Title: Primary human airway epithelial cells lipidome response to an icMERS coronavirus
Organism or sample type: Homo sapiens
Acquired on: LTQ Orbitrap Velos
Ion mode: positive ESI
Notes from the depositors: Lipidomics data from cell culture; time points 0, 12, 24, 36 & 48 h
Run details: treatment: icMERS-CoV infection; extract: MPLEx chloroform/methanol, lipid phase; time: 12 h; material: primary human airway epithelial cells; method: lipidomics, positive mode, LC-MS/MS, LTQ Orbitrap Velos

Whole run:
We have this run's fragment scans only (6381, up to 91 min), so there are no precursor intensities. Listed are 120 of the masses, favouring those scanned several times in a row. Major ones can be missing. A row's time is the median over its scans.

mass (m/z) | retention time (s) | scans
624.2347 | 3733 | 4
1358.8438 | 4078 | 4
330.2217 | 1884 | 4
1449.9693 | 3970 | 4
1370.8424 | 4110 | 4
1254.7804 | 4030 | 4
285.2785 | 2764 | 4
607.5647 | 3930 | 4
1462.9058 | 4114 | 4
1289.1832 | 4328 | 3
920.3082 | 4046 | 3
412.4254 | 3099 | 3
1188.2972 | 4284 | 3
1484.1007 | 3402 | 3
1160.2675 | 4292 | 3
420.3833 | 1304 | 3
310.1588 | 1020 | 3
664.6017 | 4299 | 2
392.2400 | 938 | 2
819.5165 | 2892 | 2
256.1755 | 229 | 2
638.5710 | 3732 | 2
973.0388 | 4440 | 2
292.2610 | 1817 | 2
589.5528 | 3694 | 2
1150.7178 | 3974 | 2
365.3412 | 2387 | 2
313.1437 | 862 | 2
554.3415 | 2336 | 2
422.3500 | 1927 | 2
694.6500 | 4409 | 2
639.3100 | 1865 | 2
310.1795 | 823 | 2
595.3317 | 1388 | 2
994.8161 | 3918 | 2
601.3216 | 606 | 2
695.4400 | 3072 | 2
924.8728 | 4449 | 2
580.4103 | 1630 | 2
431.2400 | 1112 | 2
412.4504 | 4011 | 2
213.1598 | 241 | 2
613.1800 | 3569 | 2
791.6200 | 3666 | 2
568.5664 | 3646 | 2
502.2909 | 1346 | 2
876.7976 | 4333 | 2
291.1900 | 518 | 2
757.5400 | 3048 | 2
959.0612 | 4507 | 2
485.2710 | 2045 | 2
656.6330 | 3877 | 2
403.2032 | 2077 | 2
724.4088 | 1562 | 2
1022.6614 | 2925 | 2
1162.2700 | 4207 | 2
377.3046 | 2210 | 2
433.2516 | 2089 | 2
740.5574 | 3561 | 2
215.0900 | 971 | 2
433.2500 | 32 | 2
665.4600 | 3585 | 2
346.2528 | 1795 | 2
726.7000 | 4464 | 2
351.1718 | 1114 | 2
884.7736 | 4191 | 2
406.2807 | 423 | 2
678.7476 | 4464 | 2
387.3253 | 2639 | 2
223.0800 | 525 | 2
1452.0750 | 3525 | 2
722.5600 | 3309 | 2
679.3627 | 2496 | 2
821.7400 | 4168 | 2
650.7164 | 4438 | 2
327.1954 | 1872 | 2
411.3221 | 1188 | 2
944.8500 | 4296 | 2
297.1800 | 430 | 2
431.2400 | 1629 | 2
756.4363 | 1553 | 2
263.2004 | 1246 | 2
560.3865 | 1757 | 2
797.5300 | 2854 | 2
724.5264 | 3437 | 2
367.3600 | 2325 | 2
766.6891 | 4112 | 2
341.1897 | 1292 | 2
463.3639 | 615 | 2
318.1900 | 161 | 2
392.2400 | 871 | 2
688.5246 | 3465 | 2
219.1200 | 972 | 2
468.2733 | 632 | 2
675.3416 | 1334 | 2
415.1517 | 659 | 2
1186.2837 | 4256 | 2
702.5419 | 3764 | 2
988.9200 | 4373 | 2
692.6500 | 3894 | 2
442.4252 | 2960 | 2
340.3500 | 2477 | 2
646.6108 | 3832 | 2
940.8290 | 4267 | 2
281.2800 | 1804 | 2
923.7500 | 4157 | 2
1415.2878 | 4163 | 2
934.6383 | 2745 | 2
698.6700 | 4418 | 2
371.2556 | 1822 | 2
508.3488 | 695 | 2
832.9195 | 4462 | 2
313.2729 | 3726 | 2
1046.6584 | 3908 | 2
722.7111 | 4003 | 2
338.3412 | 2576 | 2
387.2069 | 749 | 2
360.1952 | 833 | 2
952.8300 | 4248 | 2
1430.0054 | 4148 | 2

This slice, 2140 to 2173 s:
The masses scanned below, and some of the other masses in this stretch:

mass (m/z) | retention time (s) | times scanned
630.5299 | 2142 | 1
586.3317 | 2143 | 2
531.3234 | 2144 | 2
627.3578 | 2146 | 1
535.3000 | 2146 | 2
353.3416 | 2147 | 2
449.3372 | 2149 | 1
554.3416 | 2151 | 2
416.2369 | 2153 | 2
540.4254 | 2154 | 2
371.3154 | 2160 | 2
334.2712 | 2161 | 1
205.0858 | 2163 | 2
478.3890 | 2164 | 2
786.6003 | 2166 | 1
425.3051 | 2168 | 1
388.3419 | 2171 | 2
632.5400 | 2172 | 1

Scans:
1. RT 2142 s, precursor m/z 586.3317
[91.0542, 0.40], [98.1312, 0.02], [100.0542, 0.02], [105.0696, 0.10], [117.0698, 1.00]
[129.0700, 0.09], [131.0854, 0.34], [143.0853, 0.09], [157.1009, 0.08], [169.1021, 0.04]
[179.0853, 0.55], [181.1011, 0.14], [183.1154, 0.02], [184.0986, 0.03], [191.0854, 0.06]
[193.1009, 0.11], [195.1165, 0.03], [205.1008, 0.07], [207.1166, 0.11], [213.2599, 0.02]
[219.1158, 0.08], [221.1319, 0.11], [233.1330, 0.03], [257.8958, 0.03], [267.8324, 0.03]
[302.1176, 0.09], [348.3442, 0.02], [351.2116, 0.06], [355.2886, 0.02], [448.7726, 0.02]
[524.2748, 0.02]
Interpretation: Candidate ion formulas, none certain: C40H44NO3+ 0.16. Small ions: 157.1009 C12H13+, 143.0853 C11H11+, 131.0854 C10H11+, 129.0700 C10H9+, 117.0698 C9H9+, 105.0696 C8H9+, 91.0542 C7H7+. Often a marker: 91.0542 (benzyl or tropylium); isomers are possible.

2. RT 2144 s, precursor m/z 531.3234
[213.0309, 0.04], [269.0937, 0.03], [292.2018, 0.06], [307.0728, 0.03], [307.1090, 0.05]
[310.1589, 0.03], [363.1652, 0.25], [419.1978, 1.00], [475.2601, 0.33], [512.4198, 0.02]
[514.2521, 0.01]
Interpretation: Best ion formula, uncertain: C31H48O5P+. Estimated probability 0.62.
Annotated peaks:
475.2601: C27H40O5P+ (C4H8 lost)
419.1978: C23H32O5P+ (C8H16 lost)
307.1090: C16H20O4P+
213.0309: C9H10O4P+

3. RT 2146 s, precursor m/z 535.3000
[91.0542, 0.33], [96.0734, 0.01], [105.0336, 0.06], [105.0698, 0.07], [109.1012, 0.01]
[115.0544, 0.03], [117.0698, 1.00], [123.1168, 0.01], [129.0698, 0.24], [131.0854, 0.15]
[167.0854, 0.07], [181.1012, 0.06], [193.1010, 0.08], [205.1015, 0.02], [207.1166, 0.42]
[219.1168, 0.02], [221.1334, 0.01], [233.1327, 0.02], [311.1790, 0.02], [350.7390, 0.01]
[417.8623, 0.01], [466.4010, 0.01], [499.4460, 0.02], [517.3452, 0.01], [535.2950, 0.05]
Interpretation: Candidate ion formulas, none certain: C28H43N2O8+ 0.21; C40H39O+ 0.10. Small ions: 131.0854 C10H11+, 129.0698 C10H9+, 117.0698 C9H9+, 105.0698 C8H9+, 91.0542 C7H7+. Often a marker: 91.0542 (benzyl or tropylium); isomers are possible.

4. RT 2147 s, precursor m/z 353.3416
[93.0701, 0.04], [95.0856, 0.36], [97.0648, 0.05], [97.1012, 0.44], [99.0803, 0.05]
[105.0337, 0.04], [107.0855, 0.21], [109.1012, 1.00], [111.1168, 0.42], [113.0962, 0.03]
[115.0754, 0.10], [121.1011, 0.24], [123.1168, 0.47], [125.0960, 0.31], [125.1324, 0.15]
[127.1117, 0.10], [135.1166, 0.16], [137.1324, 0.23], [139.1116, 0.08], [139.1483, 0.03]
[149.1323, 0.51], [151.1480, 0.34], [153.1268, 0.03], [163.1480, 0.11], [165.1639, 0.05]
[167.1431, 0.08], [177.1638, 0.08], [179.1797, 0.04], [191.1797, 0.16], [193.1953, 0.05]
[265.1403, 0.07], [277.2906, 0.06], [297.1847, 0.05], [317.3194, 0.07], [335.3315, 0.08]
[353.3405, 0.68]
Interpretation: C23H45O2+; most likely C23H44O2 as [M+H]+. No structure assigned. Estimated probability 0.91.
Annotated peaks:
353.3405: C23H45O2+ (precursor)
335.3315: C23H43O+ (H2O lost)
317.3194: C23H41+ (2 H2O lost)
193.1953: C14H25+ (C9H20O2 lost)
191.1797: C14H23+
177.1638: C13H21+
167.1431: C11H19O+ (C12H26O lost)
165.1639: C12H21+ (C11H24O2 lost)
163.1480: C12H19+
151.1480: C11H19+
149.1323: C11H17+
139.1116: C9H15O+
137.1324: C10H17+
135.1166: C10H15+
127.1117: C8H15O+
125.1324: C9H17+
125.0960: C8H13O+
123.1168: C9H15+
121.1011: C9H13+
115.0754: C6H11O2+
111.1168: C8H15+
109.1012: C8H13+
107.0855: C8H11+
99.0803: C6H11O+
97.1012: C7H13+
97.0648: C6H9O+
95.0856: C7H11+
93.0701: C7H9+

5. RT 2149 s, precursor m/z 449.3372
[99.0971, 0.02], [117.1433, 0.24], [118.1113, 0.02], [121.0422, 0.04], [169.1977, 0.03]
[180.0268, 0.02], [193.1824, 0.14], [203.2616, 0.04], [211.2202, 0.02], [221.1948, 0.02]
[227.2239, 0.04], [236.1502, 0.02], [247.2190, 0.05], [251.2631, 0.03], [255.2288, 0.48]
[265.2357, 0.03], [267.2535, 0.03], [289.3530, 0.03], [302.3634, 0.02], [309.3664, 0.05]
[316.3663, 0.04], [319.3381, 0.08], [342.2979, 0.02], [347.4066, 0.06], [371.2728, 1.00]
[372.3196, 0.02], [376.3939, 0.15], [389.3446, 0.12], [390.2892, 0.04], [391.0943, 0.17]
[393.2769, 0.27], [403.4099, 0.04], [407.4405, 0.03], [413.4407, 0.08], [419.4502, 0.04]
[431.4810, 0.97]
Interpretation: Best ion formula, uncertain: C26H45N2O4+. This scan alone may not settle the call.

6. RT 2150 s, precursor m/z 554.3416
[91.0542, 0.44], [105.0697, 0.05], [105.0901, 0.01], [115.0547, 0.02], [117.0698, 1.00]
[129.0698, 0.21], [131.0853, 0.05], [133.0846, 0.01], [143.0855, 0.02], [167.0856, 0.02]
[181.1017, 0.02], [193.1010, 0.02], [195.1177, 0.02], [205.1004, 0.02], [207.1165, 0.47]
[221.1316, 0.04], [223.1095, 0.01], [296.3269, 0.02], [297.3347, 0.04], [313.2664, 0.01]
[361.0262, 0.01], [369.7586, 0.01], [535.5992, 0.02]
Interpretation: Candidate ion formulas, none certain: C26H53NO9P+ 0.09. Small ions: 129.0698 C10H9+, 117.0698 C9H9+, 105.0697 C8H9+, 91.0542 C7H7+. Often a marker: 91.0542 (benzyl or tropylium); isomers are possible.

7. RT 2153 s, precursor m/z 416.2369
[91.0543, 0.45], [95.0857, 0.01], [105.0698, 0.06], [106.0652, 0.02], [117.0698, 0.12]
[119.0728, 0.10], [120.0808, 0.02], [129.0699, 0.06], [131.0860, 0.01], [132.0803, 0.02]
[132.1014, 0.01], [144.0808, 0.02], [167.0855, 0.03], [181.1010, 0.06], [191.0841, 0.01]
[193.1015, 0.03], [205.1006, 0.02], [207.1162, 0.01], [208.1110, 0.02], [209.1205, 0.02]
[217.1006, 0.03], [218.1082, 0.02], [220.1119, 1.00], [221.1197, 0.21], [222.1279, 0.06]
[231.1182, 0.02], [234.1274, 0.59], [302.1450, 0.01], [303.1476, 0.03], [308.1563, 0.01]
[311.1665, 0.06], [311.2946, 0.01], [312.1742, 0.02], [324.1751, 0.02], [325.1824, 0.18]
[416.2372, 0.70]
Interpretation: Candidate ion formulas, none certain: C31H30N+ 0.50. If right, neutral C31H29N, [M+H]+. Assuming C31H30N+: assigned ions: 234.1274 C17H16N+, 222.1279 C16H16N+, 220.1119 C16H14N+, 181.1010 C14H13+, 129.0699 C10H9+, 117.0698 C9H9+, 105.0698 C8H9+, 91.0543 C7H7+.

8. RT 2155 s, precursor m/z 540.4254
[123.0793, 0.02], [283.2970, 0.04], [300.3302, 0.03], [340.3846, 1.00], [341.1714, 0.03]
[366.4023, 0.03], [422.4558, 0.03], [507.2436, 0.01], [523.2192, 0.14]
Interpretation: Composition C31H58NO6+; not identified further. This scan alone may not settle the call. Much of the strong signal is not assigned to this ion.

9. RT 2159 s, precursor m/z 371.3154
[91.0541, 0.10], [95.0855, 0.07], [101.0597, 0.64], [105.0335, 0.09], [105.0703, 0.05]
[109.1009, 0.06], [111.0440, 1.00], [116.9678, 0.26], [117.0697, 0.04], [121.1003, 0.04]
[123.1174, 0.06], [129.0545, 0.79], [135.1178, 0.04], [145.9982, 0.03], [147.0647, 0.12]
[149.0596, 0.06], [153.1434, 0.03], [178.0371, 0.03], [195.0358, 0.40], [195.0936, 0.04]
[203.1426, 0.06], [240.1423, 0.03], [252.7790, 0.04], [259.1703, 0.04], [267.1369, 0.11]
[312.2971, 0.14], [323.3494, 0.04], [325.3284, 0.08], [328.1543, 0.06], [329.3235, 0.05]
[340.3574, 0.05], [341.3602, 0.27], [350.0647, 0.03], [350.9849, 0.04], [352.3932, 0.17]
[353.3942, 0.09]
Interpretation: Composition C22H43O4+; not identified further. Estimated probability 0.99.
Annotated peaks:
203.1426: C14H19O+
147.0647: C6H11O4+
129.0545: C6H9O3+
123.1174: C9H15+
117.0697: C9H9+
111.0440: C6H7O2+
109.1009: C8H13+
105.0703: C8H9+
105.0335: C7H5O+
101.0597: C5H9O2+
95.0855: C7H11+
91.0541: C7H7+

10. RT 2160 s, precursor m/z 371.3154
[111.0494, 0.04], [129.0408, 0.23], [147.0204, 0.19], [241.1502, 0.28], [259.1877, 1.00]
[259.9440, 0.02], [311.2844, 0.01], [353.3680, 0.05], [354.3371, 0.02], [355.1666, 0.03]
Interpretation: Composition C22H43O4+; not identified further. This scan alone may not settle the call. Much of the strong signal is not assigned to this ion.

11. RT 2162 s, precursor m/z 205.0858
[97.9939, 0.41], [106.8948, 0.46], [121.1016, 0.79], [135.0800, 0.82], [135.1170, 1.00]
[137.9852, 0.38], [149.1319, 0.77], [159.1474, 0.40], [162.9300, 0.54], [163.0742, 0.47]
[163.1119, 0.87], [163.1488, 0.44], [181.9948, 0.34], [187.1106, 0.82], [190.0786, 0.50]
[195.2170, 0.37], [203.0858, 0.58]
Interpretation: Best ion formula, uncertain: C12H13O3+. The call may need more than this one scan.

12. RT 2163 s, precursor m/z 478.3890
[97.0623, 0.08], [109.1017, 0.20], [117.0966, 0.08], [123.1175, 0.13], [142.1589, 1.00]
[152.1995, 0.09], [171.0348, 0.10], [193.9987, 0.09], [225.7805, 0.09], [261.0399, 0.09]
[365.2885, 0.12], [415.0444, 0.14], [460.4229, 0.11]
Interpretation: Best ion formula, uncertain: C29H52NO4+. Estimated probability 0.75.
Annotated peaks:
142.1589: C9H20N+
123.1175: C9H15+
109.1017: C8H13+

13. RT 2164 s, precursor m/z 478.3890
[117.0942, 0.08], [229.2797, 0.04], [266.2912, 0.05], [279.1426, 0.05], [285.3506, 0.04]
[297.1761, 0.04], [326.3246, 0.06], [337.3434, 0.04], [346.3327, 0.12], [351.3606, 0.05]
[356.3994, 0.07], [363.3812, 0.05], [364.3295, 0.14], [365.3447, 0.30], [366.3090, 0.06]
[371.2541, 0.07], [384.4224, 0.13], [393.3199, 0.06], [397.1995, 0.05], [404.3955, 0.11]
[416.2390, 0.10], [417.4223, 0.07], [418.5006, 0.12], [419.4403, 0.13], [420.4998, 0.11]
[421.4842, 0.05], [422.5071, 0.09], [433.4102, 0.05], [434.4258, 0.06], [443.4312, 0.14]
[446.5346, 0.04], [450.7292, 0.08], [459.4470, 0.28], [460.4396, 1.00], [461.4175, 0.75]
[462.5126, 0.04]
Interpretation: Best ion formula, uncertain: C29H52NO4+. This scan alone may not settle the call.

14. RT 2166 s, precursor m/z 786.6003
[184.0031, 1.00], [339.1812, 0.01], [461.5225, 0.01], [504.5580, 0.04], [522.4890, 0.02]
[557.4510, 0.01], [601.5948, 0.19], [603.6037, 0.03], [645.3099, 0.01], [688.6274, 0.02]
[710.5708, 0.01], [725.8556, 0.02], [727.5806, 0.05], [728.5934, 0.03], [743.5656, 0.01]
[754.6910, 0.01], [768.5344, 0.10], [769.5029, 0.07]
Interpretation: Best ion formula, uncertain: C44H85NO8P+. This scan alone may not settle the call. Estimated probability 0.62.
Annotated peaks:
601.5948: C41H77O2+ (C3H8NO6P lost)

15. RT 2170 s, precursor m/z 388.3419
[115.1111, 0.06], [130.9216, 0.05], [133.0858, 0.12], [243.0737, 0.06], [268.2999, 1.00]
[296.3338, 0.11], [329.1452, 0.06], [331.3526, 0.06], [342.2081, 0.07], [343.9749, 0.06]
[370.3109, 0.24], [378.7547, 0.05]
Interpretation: Best ion formula, uncertain: C22H46NO4+. This scan alone may not settle the call. Estimated probability 0.84.
Annotated peaks:
268.2999: C18H38N+ (C4H8O4 lost)
115.1111: C7H15O+
Candidates for C22H42O4 [M+NH4]+, with the chance of each:
Di(2-ethylhexyl) adipate, CCCCC(CC)COC(=O)CCCCC(=O)OCC(CC)CCCC: 8%
Dioctyl adipate, CCCCCCCCOC(=O)CCCCC(=O)OCCCCCCCC: 3%
not listed: 89%

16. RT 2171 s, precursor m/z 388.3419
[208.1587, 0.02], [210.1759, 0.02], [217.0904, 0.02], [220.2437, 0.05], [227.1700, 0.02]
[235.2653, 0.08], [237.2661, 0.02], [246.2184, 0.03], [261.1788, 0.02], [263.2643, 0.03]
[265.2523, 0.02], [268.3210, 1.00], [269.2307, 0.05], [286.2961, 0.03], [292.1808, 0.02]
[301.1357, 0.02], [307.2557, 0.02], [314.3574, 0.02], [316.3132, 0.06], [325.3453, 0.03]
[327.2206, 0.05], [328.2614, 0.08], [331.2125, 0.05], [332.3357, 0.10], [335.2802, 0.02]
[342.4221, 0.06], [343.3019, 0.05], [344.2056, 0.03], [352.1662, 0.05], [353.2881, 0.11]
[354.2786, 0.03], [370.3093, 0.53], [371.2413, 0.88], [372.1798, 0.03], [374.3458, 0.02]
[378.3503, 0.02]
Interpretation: Best ion formula, uncertain: C22H46NO4+. This scan alone may not settle the call.

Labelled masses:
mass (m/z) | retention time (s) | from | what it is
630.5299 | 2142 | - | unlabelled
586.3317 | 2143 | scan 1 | unlabelled
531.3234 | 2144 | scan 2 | tentatively C31H48O5P+
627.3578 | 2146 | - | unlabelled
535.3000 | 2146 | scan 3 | unlabelled
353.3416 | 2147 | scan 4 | probably C23H44O2 [M+H]+
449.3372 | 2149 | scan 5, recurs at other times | tentatively C26H45N2O4+ (perhaps background, or a peak's tail)
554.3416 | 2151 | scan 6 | unlabelled
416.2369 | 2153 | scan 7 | unlabelled
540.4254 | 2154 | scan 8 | probably C31H58NO6+ (the spectrum may be mixed)
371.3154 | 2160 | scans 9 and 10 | C22H43O4+
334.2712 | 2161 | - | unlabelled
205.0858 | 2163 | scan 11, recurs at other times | tentatively C12H13O3+ (perhaps background, or a peak's tail)
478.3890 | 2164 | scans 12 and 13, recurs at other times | tentatively C29H52NO4+ (perhaps background, or a peak's tail)
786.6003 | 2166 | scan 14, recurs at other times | tentatively C44H85NO8P+ (perhaps background, or a peak's tail)
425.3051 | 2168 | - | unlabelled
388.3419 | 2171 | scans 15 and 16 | tentatively C22H46NO4+
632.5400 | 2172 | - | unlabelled